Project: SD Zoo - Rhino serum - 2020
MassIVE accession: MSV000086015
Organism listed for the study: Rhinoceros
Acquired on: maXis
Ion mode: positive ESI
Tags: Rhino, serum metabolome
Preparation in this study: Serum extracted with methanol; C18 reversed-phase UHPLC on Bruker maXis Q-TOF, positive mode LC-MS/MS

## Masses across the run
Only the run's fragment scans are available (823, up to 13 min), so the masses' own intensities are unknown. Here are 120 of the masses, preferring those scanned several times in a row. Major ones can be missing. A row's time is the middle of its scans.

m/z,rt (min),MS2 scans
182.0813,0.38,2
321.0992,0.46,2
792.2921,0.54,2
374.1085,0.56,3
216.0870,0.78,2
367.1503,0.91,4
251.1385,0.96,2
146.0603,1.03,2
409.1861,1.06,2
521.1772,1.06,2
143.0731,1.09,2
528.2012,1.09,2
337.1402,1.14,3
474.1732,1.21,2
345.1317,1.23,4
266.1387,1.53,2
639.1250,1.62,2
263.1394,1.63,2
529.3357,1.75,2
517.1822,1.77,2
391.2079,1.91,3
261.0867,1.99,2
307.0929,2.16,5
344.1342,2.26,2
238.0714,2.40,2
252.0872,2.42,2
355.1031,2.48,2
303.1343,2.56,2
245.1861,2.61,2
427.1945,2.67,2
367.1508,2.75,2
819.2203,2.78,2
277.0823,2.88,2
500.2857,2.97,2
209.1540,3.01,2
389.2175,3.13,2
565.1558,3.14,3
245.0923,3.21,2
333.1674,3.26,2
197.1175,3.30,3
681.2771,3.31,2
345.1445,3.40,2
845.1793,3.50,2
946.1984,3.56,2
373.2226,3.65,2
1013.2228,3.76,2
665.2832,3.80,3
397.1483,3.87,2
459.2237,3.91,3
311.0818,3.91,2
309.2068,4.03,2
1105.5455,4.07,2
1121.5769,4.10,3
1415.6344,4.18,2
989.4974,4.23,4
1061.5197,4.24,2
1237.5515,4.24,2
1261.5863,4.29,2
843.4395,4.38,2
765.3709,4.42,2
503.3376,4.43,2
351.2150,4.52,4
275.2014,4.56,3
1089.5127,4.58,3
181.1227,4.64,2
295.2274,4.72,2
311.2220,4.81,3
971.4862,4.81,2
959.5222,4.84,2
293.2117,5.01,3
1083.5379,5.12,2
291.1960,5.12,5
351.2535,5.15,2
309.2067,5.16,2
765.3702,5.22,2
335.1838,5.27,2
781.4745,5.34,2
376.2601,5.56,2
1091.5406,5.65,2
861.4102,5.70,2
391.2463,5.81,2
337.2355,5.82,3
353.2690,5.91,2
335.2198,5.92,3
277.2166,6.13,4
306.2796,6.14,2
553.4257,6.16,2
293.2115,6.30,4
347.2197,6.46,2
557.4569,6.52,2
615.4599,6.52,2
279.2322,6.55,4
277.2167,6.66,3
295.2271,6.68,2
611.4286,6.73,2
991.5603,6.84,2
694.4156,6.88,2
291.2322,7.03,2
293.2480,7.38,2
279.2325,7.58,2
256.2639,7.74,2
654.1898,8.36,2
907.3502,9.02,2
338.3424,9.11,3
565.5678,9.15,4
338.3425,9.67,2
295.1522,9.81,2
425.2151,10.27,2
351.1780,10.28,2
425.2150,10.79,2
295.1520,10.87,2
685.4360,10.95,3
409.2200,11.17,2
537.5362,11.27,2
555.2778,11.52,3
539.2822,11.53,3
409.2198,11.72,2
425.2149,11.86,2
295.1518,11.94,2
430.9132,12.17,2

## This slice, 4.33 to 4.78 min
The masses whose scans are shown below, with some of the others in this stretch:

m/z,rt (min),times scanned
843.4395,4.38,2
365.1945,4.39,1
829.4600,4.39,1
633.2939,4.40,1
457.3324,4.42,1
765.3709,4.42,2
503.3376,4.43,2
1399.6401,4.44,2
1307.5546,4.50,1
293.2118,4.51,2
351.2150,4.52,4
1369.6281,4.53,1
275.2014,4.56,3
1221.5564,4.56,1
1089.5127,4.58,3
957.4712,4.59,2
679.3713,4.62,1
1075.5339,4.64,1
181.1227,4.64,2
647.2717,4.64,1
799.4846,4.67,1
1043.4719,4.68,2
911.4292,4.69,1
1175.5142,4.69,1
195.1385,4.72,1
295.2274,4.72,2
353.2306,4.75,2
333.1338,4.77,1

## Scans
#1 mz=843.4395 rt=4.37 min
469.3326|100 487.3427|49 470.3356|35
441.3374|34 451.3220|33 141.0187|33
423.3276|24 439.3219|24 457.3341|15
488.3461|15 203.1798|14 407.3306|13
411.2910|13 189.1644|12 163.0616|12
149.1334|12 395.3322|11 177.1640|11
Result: C42H67O17+; most likely C42H66O17 as [M+H]+. No structure assigned.
Assigned peaks: 141.0187: C6H5O4+; 149.1334: C11H17+; 163.0616: C6H11O5+; 177.1640: C13H21+; 189.1644: C14H21+; 203.1798: C15H23+; 395.3322: C28H43O+; 411.2910: C27H39O3+; 423.3276: C29H43O2+; 439.3219: C29H43O3+; 441.3374: C29H45O3+; 451.3220: C30H43O3+; 457.3341: C29H45O4+; 469.3326: C30H45O4+; 487.3427: C30H47O5+

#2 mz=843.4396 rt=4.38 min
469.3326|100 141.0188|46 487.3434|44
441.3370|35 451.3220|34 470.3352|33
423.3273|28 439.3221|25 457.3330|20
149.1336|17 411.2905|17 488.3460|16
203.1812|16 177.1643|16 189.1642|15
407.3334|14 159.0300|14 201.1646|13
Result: C42H67O17+; most likely C42H66O17 as [M+H]+. No structure assigned.
Assigned peaks: 141.0188: C6H5O4+; 149.1336: C11H17+; 159.0300: C6H7O5+; 177.1643: C13H21+; 189.1642: C14H21+; 201.1646: C15H21+; 203.1812: C15H23+; 407.3334: C29H43O+; 411.2905: C27H39O3+; 423.3273: C29H43O2+; 439.3221: C29H43O3+; 441.3370: C29H45O3+; 451.3220: C30H43O3+; 457.3330: C29H45O4+; 469.3326: C30H45O4+; 487.3434: C30H47O5+

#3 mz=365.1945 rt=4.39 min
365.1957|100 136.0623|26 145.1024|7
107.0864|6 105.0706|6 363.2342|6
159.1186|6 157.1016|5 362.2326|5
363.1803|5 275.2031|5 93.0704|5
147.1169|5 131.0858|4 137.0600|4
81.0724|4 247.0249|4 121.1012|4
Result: Best ion formula, uncertain: C18H30NaO6+. The call may need more than this one scan.

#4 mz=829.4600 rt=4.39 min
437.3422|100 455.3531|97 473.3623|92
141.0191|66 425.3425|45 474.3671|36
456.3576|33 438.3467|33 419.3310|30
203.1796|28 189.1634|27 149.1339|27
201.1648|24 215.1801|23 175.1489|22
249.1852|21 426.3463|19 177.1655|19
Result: C42H69O16+; most likely C42H68O16 as [M+H]+. No structure assigned.
Assigned peaks: 141.0191: C6H5O4+; 149.1339: C11H17+; 175.1489: C13H19+; 177.1655: C13H21+; 201.1648: C15H21+; 203.1796: C15H23+; 215.1801: C16H23+; 249.1852: C16H25O2+; 419.3310: C30H43O+; 425.3425: C29H45O2+; 437.3422: C30H45O2+; 455.3531: C30H47O3+

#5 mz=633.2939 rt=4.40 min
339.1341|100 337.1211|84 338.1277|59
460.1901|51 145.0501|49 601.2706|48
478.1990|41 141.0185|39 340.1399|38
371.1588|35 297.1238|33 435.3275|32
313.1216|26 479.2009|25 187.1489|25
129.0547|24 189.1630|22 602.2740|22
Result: Precursor loses CH4O to 601.2706. Candidate ion formulas, none certain: C35H47NaO7P+, score 0.12. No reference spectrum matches.

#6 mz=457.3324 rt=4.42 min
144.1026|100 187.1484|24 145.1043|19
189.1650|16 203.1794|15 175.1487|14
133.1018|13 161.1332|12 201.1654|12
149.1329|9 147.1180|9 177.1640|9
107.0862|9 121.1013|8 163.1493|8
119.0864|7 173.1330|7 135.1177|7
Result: Fragments with one fitting formula: 173.1330 C13H17+, 163.1493 C12H19+, 161.1332 C12H17+, 149.1329 C11H17+, 147.1180 C11H15+, 144.1026 C7H14NO2+, 135.1177 C10H15+, 133.1018 C10H13+, 121.1013 C9H13+, 119.0864 C9H11+, 107.0862 C8H11+. No confident formula. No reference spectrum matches.

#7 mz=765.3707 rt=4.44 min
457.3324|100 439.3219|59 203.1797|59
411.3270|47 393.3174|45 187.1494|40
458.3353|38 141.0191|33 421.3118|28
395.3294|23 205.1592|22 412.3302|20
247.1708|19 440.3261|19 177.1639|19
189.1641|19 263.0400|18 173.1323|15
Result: Fragments with one fitting formula: 141.0191 C6H5O4+. No confident formula. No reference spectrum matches.

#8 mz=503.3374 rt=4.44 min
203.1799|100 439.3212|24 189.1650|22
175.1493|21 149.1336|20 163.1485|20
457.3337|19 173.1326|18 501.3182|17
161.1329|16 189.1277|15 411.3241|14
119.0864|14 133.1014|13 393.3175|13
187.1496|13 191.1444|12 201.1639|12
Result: Likely Medicagenic acid, CC1(C)CCC2(C(=O)O)CCC3(C)C(=CCC4C5(C)CC(O)C(O)C(C)(C(=O)O)C5CCC43C)C2C1 or a close isomer (C30H46O6, [M+H]+).
Structure candidates for C30H46O6 [M+H]+, most likely first: Medicagenic acid, CC1(C)CCC2(C(=O)O)CCC3(C)C(=CCC4C5(C)CC(O)C(O)C(C)(C(=O)O)C5CCC43C)C2C1: 35%; none of these: 65%
Assigned peaks: 119.0864: C9H11+; 133.1014: C10H13+; 149.1336: C11H17+; 161.1329: C12H17+; 163.1485: C12H19+; 173.1326: C13H17+; 175.1493: C13H19+; 187.1496: C14H19+; 189.1277: C13H17O+; 189.1650: C14H21+; 191.1444: C13H19O+; 201.1639: C15H21+; 203.1799: C15H23+; 393.3175: C28H41O+; 439.3212: C29H43O3+ (CH2O2 + H2O lost); 457.3337: C29H45O4+ (CH2O2 lost)

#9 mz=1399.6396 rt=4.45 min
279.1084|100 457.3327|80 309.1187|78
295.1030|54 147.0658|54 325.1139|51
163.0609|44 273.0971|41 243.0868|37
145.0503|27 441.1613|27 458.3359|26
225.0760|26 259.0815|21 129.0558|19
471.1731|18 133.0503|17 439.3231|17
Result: Fragments with one fitting formula: 163.0609 C6H11O5+, 147.0658 C6H11O4+, 145.0503 C6H9O4+, 133.0503 C5H9O4+, 129.0558 C6H9O3+. Often a marker: 163.0609 (hexose oxonium); isomers are possible. No confident formula. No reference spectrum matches.

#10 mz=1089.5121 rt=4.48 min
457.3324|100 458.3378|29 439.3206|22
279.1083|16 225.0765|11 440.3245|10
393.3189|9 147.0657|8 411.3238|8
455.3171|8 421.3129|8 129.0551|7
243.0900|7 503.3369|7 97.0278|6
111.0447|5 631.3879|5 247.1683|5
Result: C52H80O24, [M+H]+: 3-GluA-28-Xyl(1-4)Rha(1-2)Ara Medicagenic acid (NMR) or an isomer (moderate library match). CC1OC(OC2C(OC(=O)C34CCC(C)(C)CC3C3=CCC5C6(C)CC(O)C(OC7OC(C(=O)O)C(O)C(O)C7O)C(C)(C(=O)O)C6CCC5(C)C3(C)CC4)OCC(O)C2O)C(O)C(O)C1OC1OCC(O)C(O)C1O.
Assigned peaks: 97.0278: C5H5O2+; 111.0447: C6H7O2+; 129.0551: C6H9O3+; 147.0657: C6H11O4+; 225.0765: C11H13O5+; 279.1083: C11H19O8+; 421.3129: C29H41O2+; 457.3324: C29H45O4+; 503.3369: C30H47O6+; 631.3879: C36H55O9+

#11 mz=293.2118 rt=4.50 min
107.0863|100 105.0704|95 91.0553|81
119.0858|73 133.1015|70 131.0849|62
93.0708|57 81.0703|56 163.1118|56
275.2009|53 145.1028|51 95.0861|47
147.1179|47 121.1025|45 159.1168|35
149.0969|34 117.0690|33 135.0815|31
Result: C18H29O3+; most likely C18H28O3 as [M+H]+. No structure assigned.
Assigned peaks: 81.0703: C6H9+; 91.0553: C7H7+; 93.0708: C7H9+; 95.0861: C7H11+; 105.0704: C8H9+; 107.0863: C8H11+; 119.0858: C9H11+; 121.1025: C9H13+; 133.1015: C10H13+; 135.0815: C9H11O+; 147.1179: C11H15+; 149.0969: C10H13O+; 159.1168: C12H15+; 163.1118: C11H15O+; 275.2009: C18H27O2+ (H2O lost)

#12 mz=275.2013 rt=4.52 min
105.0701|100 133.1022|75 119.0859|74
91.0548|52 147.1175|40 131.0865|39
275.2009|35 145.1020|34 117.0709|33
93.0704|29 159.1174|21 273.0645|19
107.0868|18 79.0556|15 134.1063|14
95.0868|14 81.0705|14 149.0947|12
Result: Appears at about the same time as scan 11, and the two masses fit one molecule, C18H28O3, as [M+H]+ there and [M+H-H2O]+ here. The ion is then C18H27O2+.
Assigned peaks: 81.0705: C6H9+; 91.0548: C7H7+; 93.0704: C7H9+; 95.0868: C7H11+; 105.0701: C8H9+; 107.0868: C8H11+; 117.0709: C9H9+; 119.0859: C9H11+; 131.0865: C10H11+; 133.1022: C10H13+; 145.1020: C11H13+; 147.1175: C11H15+; 159.1174: C12H15+; 275.2009: precursor

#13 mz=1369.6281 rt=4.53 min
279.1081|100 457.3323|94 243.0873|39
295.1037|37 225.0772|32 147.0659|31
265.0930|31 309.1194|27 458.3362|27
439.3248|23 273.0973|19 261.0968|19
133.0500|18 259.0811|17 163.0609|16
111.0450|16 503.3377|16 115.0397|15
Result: Fragments with one fitting formula: 163.0609 C6H11O5+, 147.0659 C6H11O4+, 115.0397 C5H7O3+, 111.0450 C6H7O2+. Often a marker: 163.0609 (hexose oxonium); isomers are possible. No confident formula. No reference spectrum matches.

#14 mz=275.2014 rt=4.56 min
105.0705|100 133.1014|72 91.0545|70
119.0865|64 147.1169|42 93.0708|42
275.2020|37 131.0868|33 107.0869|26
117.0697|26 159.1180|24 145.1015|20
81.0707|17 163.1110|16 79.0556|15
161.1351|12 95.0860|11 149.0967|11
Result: Appears at about the same time as scan 11, and the two masses fit one molecule, C18H28O3, as [M+H]+ there and [M+H-H2O]+ here. The ion is then C18H27O2+.
Assigned peaks: 81.0707: C6H9+; 91.0545: C7H7+; 93.0708: C7H9+; 95.0860: C7H11+; 105.0705: C8H9+; 107.0869: C8H11+; 117.0697: C9H9+; 119.0865: C9H11+; 131.0868: C10H11+; 133.1014: C10H13+; 145.1015: C11H13+; 147.1169: C11H15+; 149.0967: C10H13O+; 159.1180: C12H15+; 275.2020: precursor

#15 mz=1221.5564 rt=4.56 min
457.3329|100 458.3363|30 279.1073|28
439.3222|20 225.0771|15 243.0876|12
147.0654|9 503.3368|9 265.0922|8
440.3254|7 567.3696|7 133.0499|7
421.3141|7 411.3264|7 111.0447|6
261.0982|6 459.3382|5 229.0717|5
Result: Tentatively CC1OC(OC2C(OC(=O)C34CCC(C)(C)CC3C3=CCC5C6(C)CC(O)C(OC7OC(C(=O)O)C(O)C(O)C7O)C(C)(C(=O)O)C6CCC5(C)C3(C)CC4)OCC(O)C2O)C(O)C(OC2OCC(O)(CO)C2O)C1OC1OCC(O)C(O)C1O or a related isomer (C57H88O28, [M+H]+).
Assigned peaks: 111.0447: C6H7O2+; 133.0499: C5H9O4+; 147.0654: C6H11O4+; 225.0771: C11H13O5+; 229.0717: C10H13O6+; 243.0876: C11H15O6+; 261.0982: C11H17O7+; 265.0922: C10H17O8+; 411.3264: C28H43O2+; 439.3222: C29H43O3+; 457.3329: C29H45O4+; 503.3368: C30H47O6+

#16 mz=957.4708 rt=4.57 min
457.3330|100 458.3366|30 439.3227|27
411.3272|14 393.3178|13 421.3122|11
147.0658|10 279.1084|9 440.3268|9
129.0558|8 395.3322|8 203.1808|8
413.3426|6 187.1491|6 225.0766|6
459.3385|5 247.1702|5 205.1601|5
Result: Tentatively CC1OC(OC2C(OC(=O)C34CCC(C)(C)CC3C3=CCC5C6(C)CC(O)C(OC7OC(C(=O)O)C(O)C(O)C7O)C(C)(C(=O)O)C6CCC5(C)C3(C)CC4)OCC(O)C2O)C(O)C(O)C1O or a related isomer (C47H72O20, [M+H]+). Likely class: Prenol lipids.
Structure candidates for C47H72O20 [M+H]+, most likely first: CC1OC(OC2C(OC(=O)C34CCC(C)(C)CC3C3=CCC5C6(C)CC(O)C(OC7OC(C(=O)O)C(O)C(O)C7O)C(C)(C(=O)O)C6CCC5(C)C3(C)CC4)OCC(O)C2O)C(O)C(O)C1O: 41%; Celosin H, CC1(C)CCC2(C(=O)OC3OC(CO)C(O)C(O)C3O)CCC3(C)C(=CCC4C5(C)CC(O)C(OC6OC(C(=O)O)C(O)C(OC7OCC(O)C(O)C7O)C6O)C(C)(C=O)C5CCC43C)C2C1: 3%; CC1OC(OC(=O)C23CCC(C)(C)CC2C2=CCC4C5(C)CC(O)C(OC6OC(C(=O)O)C(O)C(O)C6O)C(C)(C(=O)O)C5CCC4(C)C2(C)CC3)C(OC2OCC(O)C(O)C2O)C(O)C1O (in silico): 3%; none of these: 53%
Assigned peaks: 129.0558: C6H9O3+; 147.0658: C6H11O4+; 187.1491: C14H19+; 203.1808: C15H23+; 205.1601: C14H21O+; 225.0766: C11H13O5+; 247.1702: C16H23O2+; 279.1084: C11H19O8+; 393.3178: C28H41O+; 395.3322: C28H43O+; 411.3272: C28H43O2+; 413.3426: C28H45O2+; 421.3122: C29H41O2+; 439.3227: C29H43O3+; 457.3330: C29H45O4+

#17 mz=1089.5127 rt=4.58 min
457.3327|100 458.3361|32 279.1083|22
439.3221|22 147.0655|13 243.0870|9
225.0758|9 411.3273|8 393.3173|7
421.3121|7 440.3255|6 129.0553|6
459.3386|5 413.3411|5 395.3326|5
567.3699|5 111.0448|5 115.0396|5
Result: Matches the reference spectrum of 3-GluA-28-Xyl(1-4)Rha(1-2)Ara Medicagenic acid (NMR). Formula C52H80O24, ion [M+H]+, structure CC1OC(OC2C(OC(=O)C34CCC(C)(C)CC3C3=CCC5C6(C)CC(O)C(OC7OC(C(=O)O)C(O)C(O)C7O)C(C)(C(=O)O)C6CCC5(C)C3(C)CC4)OCC(O)C2O)C(O)C(O)C1OC1OCC(O)C(O)C1O. Isomers are not excluded.
Assigned peaks: 111.0448: C6H7O2+; 115.0396: C5H7O3+; 129.0553: C6H9O3+; 147.0655: C6H11O4+; 225.0758: C11H13O5+; 243.0870: C11H15O6+; 279.1083: C11H19O8+; 393.3173: C28H41O+; 395.3326: C28H43O+; 411.3273: C28H43O2+; 421.3121: C29H41O2+; 439.3221: C29H43O3+; 457.3327: C29H45O4+

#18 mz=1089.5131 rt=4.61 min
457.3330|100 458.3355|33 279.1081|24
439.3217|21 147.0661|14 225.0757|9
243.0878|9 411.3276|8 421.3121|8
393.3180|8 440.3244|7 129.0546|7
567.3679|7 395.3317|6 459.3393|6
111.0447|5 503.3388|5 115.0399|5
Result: 3-GluA-28-Xyl(1-4)Rha(1-2)Ara Medicagenic acid (NMR), C52H80O24, [M+H]+, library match (level 2). SMILES CC1OC(OC2C(OC(=O)C34CCC(C)(C)CC3C3=CCC5C6(C)CC(O)C(OC7OC(C(=O)O)C(O)C(O)C7O)C(C)(C(=O)O)C6CCC5(C)C3(C)CC4)OCC(O)C2O)C(O)C(O)C1OC1OCC(O)C(O)C1O Regioisomers cannot be ruled out by MS2.
Assigned peaks: 111.0447: C6H7O2+; 115.0399: C5H7O3+; 129.0546: C6H9O3+; 147.0661: C6H11O4+; 225.0757: C11H13O5+; 243.0878: C11H15O6+; 279.1081: C11H19O8+; 393.3180: C28H41O+; 395.3317: C28H43O+; 411.3276: C28H43O2+; 421.3121: C29H41O2+; 439.3217: C29H43O3+; 457.3330: C29H45O4+; 503.3388: C30H47O6+

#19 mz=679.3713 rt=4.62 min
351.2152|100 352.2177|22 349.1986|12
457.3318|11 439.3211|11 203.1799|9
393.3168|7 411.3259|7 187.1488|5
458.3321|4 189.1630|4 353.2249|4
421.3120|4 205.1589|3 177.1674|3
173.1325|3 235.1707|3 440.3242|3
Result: Best ion formula, uncertain: C36H55O12+.

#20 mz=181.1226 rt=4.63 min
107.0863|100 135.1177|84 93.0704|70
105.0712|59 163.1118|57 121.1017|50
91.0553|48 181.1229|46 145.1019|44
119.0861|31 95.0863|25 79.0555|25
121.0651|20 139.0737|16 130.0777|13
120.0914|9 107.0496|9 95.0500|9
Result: C11H17O2+; most likely C11H16O2 as [M+H]+. No structure assigned.
Assigned peaks: 79.0555: C6H7+; 91.0553: C7H7+ (C4H10O2 lost); 93.0704: C7H9+ (C4H8O2 lost); 95.0500: C6H7O+ (C5H10O lost); 95.0863: C7H11+ (C4H6O2 lost); 105.0712: C8H9+ (C3H8O2 lost); 107.0496: C7H7O+ (C4H10O lost); 107.0863: C8H11+ (C3H6O2 lost); 119.0861: C9H11+ (C2H6O2 lost); 121.0651: C8H9O+ (C3H8O lost); 121.1017: C9H13+ (C2H4O2 lost); 130.0777: C10H10+•; 135.1177: C10H15+ (CH2O2 lost); 145.1019: C11H13+ (2 H2O lost); 163.1118: C11H15O+ (H2O lost); 181.1229: precursor

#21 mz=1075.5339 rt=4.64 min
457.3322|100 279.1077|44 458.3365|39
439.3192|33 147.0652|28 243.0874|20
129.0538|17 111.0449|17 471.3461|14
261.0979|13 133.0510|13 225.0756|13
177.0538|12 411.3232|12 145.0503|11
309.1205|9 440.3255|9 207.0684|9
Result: Tentatively 3-Glu-28-Xyl(1-4)Rha(1-2)Ara Medicagenic acid (NMR), CC1OC(OC2C(OC(=O)C34CCC(C)(C)CC3C3=CCC5C6(C)CC(O)C(OC7OC(CO)C(O)C(O)C7O)C(C)(C(=O)O)C6CCC5(C)C3(C)CC4)OCC(O)C2O)C(O)C(O)C1OC1OCC(O)C(O)C1O or a related isomer (C52H82O23, [M+H]+). Likely class: Prenol lipids.
Assigned peaks: 111.0449: C6H7O2+; 133.0510: C5H9O4+; 145.0503: C6H9O4+; 147.0652: C6H11O4+; 243.0874: C11H15O6+; 261.0979: C11H17O7+; 279.1077: C11H19O8+; 309.1205: C12H21O9+; 457.3322: C29H45O4+

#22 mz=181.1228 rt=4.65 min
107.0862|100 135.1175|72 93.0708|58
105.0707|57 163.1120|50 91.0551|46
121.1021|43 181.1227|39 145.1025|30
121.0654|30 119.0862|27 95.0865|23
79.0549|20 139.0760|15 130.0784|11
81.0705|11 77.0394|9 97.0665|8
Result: Composition C11H17O2+; not identified further.
Assigned peaks: 77.0394: C6H5+; 79.0549: C6H7+; 81.0705: C6H9+; 91.0551: C7H7+ (C4H10O2 lost); 93.0708: C7H9+ (C4H8O2 lost); 95.0865: C7H11+ (C4H6O2 lost); 105.0707: C8H9+ (C3H8O2 lost); 107.0862: C8H11+ (C3H6O2 lost); 119.0862: C9H11+ (C2H6O2 lost); 121.0654: C8H9O+ (C3H8O lost); 121.1021: C9H13+ (C2H4O2 lost); 130.0784: C10H10+•; 135.1175: C10H15+ (CH2O2 lost); 139.0760: C8H11O2+ (C3H6 lost); 145.1025: C11H13+ (2 H2O lost); 163.1120: C11H15O+ (H2O lost); 181.1227: precursor

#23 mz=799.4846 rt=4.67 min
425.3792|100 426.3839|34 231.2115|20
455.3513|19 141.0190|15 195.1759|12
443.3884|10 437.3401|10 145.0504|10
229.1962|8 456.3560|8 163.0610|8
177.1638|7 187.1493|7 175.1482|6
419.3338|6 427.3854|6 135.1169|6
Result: C42H71O14+; most likely C42H70O14 as [M+H]+. No structure assigned.
Assigned peaks: 135.1169: C10H15+; 141.0190: C6H5O4+; 145.0504: C6H9O4+; 163.0610: C6H11O5+; 175.1482: C13H19+; 177.1638: C13H21+; 187.1493: C14H19+; 195.1759: C13H23O+; 229.1962: C17H25+; 231.2115: C17H27+; 419.3338: C30H43O+; 425.3792: C30H49O+; 443.3884: C30H51O2+

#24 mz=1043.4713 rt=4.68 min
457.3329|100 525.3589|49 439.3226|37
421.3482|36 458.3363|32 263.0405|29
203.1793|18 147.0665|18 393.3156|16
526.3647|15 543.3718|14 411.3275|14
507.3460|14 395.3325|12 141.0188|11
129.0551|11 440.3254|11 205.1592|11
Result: Best ion formula, uncertain: C50H75O23+.
Assigned peaks: 129.0551: C6H9O3+; 141.0188: C6H5O4+; 147.0665: C6H11O4+; 203.1793: C15H23+; 205.1592: C14H21O+; 263.0405: C9H11O9+; 393.3156: C28H41O+; 395.3325: C28H43O+; 411.3275: C28H43O2+; 421.3482: C30H45O+; 439.3226: C29H43O3+; 457.3329: C29H45O4+

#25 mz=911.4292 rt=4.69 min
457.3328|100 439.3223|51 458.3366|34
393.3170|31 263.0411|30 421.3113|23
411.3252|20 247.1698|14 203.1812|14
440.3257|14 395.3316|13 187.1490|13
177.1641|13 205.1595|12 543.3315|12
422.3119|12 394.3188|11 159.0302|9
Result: No confident formula. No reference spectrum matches.

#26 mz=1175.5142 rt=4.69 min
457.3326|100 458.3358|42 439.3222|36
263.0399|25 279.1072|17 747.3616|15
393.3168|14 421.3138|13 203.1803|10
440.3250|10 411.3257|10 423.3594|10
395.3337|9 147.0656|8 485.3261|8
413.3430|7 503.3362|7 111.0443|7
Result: [M+H]+ of C55H82O27: CC1OC(OC2C(OC(=O)C34CCC(C)(C)CC3C3=CCC5C6(C)CC(O)C(OC7OC(C(=O)O)C(O)C(OC(=O)CC(=O)O)C7O)C(C)(C(=O)O)C6CCC5(C)C3(C)CC4)OCC(O)C2O)C(O)C(O)C1OC1OCC(O)C(O)C1O, or an isomer much like it.
Assigned peaks: 111.0443: C6H7O2+; 147.0656: C6H11O4+; 203.1803: C15H23+; 263.0399: C9H11O9+; 393.3168: C28H41O+; 395.3337: C28H43O+; 411.3257: C28H43O2+; 413.3430: C28H45O2+; 439.3222: C29H43O3+; 457.3326: C29H45O4+; 485.3261: C30H45O5+; 747.3616: C39H55O14+

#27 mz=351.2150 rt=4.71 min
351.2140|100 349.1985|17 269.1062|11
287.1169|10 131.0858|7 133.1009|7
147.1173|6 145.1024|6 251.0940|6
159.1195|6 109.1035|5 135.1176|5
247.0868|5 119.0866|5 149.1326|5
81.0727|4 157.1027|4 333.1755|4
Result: Best ion formula, uncertain: C18H32NaO5+. A better scan would help confirm this.

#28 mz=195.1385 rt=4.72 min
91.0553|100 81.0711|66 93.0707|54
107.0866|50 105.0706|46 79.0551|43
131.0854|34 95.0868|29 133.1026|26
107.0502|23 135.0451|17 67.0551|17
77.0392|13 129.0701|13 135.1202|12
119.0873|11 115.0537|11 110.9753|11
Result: Composition C12H19O2+; not identified further.
Assigned peaks: 67.0551: C5H7+; 77.0392: C6H5+; 79.0551: C6H7+; 81.0711: C6H9+; 91.0553: C7H7+; 93.0707: C7H9+; 95.0868: C7H11+; 105.0706: C8H9+ (C4H10O2 lost); 107.0502: C7H7O+ (C5H12O lost); 107.0866: C8H11+ (C4H8O2 lost); 115.0537: C9H7+; 129.0701: C10H9+; 131.0854: C10H11+; 133.1026: C10H13+ (C2H6O2 lost)

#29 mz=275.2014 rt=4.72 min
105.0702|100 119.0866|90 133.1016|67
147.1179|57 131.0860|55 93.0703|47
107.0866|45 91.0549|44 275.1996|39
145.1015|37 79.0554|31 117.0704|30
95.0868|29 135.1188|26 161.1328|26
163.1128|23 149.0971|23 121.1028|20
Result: This mass peaks at the same time as that of scan 11, and the two masses fit one molecule, C18H28O3, as [M+H]+ there and [M+H-H2O]+ here. That would make the ion C18H27O2+.
Assigned peaks: 79.0554: C6H7+; 91.0549: C7H7+; 93.0703: C7H9+; 95.0868: C7H11+; 105.0702: C8H9+; 107.0866: C8H11+; 117.0704: C9H9+; 119.0866: C9H11+; 131.0860: C10H11+; 133.1016: C10H13+; 145.1015: C11H13+; 147.1179: C11H15+; 149.0971: C10H13O+; 161.1328: C12H17+; 163.1128: C11H15O+; 275.1996: precursor

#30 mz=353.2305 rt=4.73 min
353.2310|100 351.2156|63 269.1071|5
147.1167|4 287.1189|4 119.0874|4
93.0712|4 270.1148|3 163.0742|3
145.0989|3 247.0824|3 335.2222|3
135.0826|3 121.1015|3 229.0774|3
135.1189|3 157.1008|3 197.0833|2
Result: Best ion formula, uncertain: C18H34NaO5+.

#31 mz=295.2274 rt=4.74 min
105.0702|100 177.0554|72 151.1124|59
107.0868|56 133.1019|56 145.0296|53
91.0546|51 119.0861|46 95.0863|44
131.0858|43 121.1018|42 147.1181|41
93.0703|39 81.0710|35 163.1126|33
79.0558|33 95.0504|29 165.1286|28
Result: Composition C18H31O3+; not identified further.
Assigned peaks: 81.0710: C6H9+; 91.0546: C7H7+; 93.0703: C7H9+; 95.0504: C6H7O+; 95.0863: C7H11+; 105.0702: C8H9+; 107.0868: C8H11+; 119.0861: C9H11+; 121.1018: C9H13+; 131.0858: C10H11+; 133.1019: C10H13+; 147.1181: C11H15+; 151.1124: C10H15O+; 163.1126: C11H15O+; 165.1286: C11H17O+

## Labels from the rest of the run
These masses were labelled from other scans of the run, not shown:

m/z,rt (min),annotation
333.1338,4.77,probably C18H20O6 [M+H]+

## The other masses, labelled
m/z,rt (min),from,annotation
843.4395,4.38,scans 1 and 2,probably C42H66O17 [M+H]+
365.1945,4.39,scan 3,tentatively C18H30NaO6+
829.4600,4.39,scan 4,probably C42H68O16 [M+H]+
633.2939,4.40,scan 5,unknown
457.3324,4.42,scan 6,unknown
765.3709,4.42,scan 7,unknown
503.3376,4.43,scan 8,"likely Medicagenic acid or an isomer, C30H46O6 [M+H]+"
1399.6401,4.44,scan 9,unknown
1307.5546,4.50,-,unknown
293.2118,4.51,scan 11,probably C18H28O3 [M+H]+
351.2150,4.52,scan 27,tentatively C18H32NaO5+
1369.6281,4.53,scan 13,unknown
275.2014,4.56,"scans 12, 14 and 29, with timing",probably [M+H-H2O]+ of the molecule that gives 293.2118 (C18H28O3)
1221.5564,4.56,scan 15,"tentatively CC1OC(OC2C(OC(=O)C34CCC(C)(C)CC3C3=CCC5C6(C)CC(O)C(OC7OC(C(=O)O)C(O)C(O)C7O)C(C)(C(=O)O)C6CCC5(C)C3(C)CC4)OCC(O)C2O)C(O)C(OC2OCC(O)(CO)C2O)C1OC1OCC(O)C(O)C1O or an isomer, C57H88O28 [M+H]+"
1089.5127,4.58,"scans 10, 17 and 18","putatively 3-GluA-28-Xyl(1-4)Rha(1-2)Ara Medicagenic acid (NMR) or an isomer, C52H80O24 [M+H]+"
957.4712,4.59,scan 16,"tentatively CC1OC(OC2C(OC(=O)C34CCC(C)(C)CC3C3=CCC5C6(C)CC(O)C(OC7OC(C(=O)O)C(O)C(O)C7O)C(C)(C(=O)O)C6CCC5(C)C3(C)CC4)OCC(O)C2O)C(O)C(O)C1O or an isomer, C47H72O20 [M+H]+"
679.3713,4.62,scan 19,tentatively C36H55O12+
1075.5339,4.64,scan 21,"tentatively 3-Glu-28-Xyl(1-4)Rha(1-2)Ara Medicagenic acid (NMR) or an isomer, C52H82O23 [M+H]+"
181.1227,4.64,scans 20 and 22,probably C11H16O2 [M+H]+
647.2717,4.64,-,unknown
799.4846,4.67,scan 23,probably C42H70O14 [M+H]+
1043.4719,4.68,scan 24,tentatively C50H75O23+
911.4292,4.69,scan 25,unknown
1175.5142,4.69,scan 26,"CC1OC(OC2C(OC(=O)C34CCC(C)(C)CC3C3=CCC5C6(C)CC(O)C(OC7OC(C(=O)O)C(O)C(OC(=O)CC(=O)O)C7O)C(C)(C(=O)O)C6CCC5(C)C3(C)CC4)OCC(O)C2O)C(O)C(O)C1OC1OCC(O)C(O)C1O or an isomer, C55H82O27 [M+H]+"
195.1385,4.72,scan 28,C12H19O2+
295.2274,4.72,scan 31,C18H31O3+
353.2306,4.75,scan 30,tentatively C18H34NaO5+

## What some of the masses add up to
- At 4.51 min, 2 masses probably come from one molecule, C18H28O3: 293.2118 [M+H]+ and 275.2014 [M+H-H2O]+.